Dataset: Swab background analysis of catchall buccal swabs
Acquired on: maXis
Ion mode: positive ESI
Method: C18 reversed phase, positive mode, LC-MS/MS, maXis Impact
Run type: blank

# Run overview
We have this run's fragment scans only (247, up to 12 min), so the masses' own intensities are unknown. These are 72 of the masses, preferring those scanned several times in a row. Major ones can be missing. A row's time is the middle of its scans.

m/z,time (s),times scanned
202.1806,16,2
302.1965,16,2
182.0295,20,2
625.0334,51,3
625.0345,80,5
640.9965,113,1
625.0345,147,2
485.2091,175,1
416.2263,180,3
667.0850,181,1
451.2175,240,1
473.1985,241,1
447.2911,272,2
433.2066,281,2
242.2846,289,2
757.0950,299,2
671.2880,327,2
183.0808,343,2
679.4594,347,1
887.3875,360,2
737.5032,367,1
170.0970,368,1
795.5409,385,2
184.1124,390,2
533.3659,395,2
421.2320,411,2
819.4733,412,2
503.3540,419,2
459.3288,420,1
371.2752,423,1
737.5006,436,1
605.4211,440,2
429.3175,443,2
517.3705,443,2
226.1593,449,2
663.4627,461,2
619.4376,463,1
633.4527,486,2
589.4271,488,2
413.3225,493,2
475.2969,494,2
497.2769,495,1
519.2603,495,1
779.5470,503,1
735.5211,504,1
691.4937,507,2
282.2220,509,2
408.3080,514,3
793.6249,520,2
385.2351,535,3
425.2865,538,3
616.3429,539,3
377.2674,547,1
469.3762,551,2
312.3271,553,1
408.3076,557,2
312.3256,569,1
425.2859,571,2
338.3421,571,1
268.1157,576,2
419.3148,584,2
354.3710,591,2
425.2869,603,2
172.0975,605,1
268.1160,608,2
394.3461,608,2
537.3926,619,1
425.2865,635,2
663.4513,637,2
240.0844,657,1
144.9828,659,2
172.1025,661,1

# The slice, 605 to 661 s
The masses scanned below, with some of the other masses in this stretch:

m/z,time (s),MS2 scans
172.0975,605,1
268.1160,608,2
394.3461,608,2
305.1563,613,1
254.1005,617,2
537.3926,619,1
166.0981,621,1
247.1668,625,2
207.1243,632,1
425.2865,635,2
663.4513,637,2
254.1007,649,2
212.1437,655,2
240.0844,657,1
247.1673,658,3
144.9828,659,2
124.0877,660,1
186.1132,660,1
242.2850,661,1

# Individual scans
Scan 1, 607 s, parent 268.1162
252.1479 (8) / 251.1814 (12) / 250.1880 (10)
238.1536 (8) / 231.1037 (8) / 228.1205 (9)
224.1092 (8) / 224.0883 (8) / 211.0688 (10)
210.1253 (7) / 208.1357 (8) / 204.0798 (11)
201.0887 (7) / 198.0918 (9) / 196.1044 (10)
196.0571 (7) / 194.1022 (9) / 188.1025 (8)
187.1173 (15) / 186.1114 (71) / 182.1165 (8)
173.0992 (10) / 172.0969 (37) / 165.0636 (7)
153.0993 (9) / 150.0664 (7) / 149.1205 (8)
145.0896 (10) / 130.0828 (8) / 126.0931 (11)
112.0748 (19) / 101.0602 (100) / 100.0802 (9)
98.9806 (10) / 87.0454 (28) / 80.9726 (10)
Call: Small ions: 126.0931 C7H12NO+, 87.0454 C4H7O2+. Candidate ion formulas, none certain: C13H18NO5+ 0.42.

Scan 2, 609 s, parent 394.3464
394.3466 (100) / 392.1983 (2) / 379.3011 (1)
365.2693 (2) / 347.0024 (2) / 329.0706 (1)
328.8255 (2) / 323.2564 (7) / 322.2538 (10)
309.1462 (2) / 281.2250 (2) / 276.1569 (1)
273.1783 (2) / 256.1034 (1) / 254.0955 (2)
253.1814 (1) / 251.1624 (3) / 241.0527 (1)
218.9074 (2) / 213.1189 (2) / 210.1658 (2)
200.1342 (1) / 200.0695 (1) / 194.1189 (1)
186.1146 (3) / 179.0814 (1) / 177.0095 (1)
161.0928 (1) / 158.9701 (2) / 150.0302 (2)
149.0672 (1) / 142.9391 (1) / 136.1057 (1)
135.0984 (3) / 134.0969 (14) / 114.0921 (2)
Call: Tentatively DODPA, CC(C)(C)CC(C)(C)c1ccc(Nc2ccc(C(C)(C)CC(C)(C)C)cc2)cc1 or a related isomer (C28H43N, [M+H]+).

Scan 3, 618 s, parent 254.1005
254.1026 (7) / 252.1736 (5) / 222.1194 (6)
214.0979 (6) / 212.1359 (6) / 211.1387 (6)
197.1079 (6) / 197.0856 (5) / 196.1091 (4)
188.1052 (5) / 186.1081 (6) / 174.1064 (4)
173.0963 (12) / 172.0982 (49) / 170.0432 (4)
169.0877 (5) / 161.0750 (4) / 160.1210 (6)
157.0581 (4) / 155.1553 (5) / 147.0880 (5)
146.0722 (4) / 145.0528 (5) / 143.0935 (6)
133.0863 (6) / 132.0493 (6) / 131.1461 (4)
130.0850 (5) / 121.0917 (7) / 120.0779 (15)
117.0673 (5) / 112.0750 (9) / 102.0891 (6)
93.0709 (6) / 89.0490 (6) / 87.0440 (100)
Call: Tentative composition C10H17NNaO5+. Another ion of the same compound would help confirm this. Estimated probability 0.65.
Assigned peaks:
  254.1026 C10H17NNaO5+ precursor
  172.0982 C8H14NO3+ (loss of C2H3NaO2)
  169.0877 C9H13O3+ (loss of CH4NNaO2)
  133.0863 C6H13O3+
  130.0850 C6H12NO2+
  120.0779 C6H11NNa+
  93.0709 C7H9+
  87.0440 C4H7O2+

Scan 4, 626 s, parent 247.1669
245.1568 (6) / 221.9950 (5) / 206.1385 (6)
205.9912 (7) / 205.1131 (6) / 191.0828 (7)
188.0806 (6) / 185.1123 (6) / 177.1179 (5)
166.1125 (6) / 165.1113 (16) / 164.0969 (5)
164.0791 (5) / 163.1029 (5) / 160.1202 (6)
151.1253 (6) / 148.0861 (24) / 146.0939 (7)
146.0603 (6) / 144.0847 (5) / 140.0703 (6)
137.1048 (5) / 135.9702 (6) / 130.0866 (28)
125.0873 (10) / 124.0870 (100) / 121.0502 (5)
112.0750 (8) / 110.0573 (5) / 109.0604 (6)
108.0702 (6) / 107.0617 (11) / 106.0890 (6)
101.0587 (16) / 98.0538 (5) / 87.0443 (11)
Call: Ion formula C12H19N6+; adduct and structure open. This scan alone may not settle the call. Estimated probability 0.90.
Assigned peaks:
  206.1385 C10H16N5+ (loss of C2H3N)
  148.0861 C8H10N3+ (loss of C4H9N3)
  124.0870 C6H10N3+
  121.0502 C5H5N4+
  107.0617 C6H7N2+

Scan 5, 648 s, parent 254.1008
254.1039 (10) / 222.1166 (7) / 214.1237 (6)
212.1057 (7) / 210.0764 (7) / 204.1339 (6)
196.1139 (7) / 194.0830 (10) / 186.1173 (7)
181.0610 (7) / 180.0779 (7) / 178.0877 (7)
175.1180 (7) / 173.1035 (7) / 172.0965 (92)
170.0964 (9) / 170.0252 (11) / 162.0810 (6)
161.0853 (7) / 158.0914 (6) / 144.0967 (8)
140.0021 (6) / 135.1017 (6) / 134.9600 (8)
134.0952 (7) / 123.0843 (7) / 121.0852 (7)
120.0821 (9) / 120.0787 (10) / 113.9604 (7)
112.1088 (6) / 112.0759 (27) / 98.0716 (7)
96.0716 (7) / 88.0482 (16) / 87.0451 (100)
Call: Likely formula C10H17NO5 ([M+Na]+, ion C10H17NNaO5+). Estimated probability 0.73. Class: Carboxylic acids and derivatives. This scan alone may not settle the call.
Assigned peaks:
  194.0830 C10H12NO3+
  178.0877 C10H12NO2+
  135.1017 C6H15O3+
  121.0852 C5H13O3+
  120.0821 C8H10N+
  120.0787 C6H11NNa+
  112.0759 C6H10NO+
  87.0451 C4H7O2+
Ranked candidates for C10H17NO5 [M+Na]+:
  2-[acetyl(2-acetyloxyethyl)amino]ethyl acetate, CC(=O)OCCN(CCOC(C)=O)C(C)=O: 37%
  something else: 63%

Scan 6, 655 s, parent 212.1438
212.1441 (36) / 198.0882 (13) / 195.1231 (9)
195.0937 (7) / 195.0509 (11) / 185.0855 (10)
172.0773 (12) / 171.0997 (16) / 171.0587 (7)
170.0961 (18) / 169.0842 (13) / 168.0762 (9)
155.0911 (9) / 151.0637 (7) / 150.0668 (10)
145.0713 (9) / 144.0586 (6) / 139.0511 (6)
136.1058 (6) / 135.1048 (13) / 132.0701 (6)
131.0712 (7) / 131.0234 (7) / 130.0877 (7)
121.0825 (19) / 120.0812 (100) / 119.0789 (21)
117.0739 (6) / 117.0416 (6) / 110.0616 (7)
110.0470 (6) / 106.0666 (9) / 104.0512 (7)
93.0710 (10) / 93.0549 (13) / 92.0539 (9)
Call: Likely formula C15H17N ([M+H]+, ion C15H18N+). Estimated probability 0.82.
Assigned peaks:
  212.1441 C15H18N+ precursor
  170.0961 C12H12N+ (loss of C3H6)
  120.0812 C8H10N+ (loss of C7H8)
  106.0666 C7H8N+
  104.0512 C7H6N+
  93.0710 C7H9+
Ranked candidates for C15H17N [M+H]+:
  N-phenyl-4-propan-2-ylaniline, CC(C)c1ccc(Nc2ccccc2)cc1: 31%
  N-phenyl-3-propan-2-ylaniline, CC(C)c1cccc(Nc2ccccc2)c1: 3%
  something else: 66%

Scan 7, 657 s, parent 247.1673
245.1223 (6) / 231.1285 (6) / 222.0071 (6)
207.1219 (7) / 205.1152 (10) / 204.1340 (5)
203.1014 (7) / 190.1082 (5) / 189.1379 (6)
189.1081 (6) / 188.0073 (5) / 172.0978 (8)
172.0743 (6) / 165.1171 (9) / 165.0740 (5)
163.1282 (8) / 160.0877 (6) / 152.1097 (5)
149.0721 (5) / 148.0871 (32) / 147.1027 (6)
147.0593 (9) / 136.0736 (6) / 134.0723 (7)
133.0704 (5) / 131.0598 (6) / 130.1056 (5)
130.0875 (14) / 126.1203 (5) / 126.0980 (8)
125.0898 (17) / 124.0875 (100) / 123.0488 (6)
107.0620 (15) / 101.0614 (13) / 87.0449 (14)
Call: Tentative composition C16H23O2+. Estimated probability 0.53.
Assigned peaks:
  101.0614 C5H9O2+
  87.0449 C4H7O2+

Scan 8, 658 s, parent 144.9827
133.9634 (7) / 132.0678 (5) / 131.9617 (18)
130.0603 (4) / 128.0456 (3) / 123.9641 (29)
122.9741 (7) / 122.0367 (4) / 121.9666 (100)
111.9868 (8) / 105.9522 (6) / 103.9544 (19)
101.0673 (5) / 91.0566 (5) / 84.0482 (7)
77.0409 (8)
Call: Likely inorganic or metal-containing ion. Estimated probability 0.80.

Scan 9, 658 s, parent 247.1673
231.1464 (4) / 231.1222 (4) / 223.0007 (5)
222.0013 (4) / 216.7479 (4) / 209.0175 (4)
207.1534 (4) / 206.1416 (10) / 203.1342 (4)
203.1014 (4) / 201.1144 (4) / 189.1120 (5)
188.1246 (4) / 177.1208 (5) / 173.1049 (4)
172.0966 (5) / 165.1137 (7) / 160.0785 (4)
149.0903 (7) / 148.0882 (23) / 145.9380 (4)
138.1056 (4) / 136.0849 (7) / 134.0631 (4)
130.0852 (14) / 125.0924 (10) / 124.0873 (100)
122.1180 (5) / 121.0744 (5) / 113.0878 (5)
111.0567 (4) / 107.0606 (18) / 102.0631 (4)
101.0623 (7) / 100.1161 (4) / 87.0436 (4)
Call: Tentative composition C12H19N6+. This scan alone may not settle the call. Estimated probability 0.73.
Assigned peaks:
  206.1416 C10H16N5+ (loss of C2H3N)
  201.1144 C11H13N4+ (loss of CH6N2)
  189.1120 C10H13N4+ (loss of C2H6N2)
  165.1137 C8H13N4+ (loss of C4H6N2)
  148.0882 C8H10N3+ (loss of C4H9N3)
  124.0873 C6H10N3+
  121.0744 C7H9N2+
  107.0606 C6H7N2+

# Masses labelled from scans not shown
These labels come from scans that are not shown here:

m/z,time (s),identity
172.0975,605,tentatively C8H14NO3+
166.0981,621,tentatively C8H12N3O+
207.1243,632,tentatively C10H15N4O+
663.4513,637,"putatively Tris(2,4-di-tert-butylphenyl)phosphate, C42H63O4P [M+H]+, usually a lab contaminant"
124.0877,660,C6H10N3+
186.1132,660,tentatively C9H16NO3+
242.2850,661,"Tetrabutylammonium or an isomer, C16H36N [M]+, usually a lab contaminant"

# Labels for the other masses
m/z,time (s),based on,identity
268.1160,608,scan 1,unknown
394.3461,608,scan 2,"tentatively DODPA or an isomer, C28H43N [M+H]+, usually a lab contaminant"
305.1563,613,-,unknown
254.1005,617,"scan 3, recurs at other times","tentatively C10H17NNaO5+ (perhaps background, or a peak's tail)"
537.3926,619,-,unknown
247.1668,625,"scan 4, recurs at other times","probably C12H19N6+ (perhaps background, or a peak's tail)"
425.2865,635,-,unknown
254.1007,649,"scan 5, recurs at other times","probably C10H17NO5 [M+Na]+ (perhaps background, or a peak's tail)"
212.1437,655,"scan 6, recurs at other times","probably C15H17N [M+H]+ (perhaps background, or a peak's tail)"
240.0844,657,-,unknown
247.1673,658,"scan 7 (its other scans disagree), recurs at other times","tentatively C16H23O2+ (perhaps background, or a peak's tail)"
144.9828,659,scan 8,probably an inorganic or metal-containing ion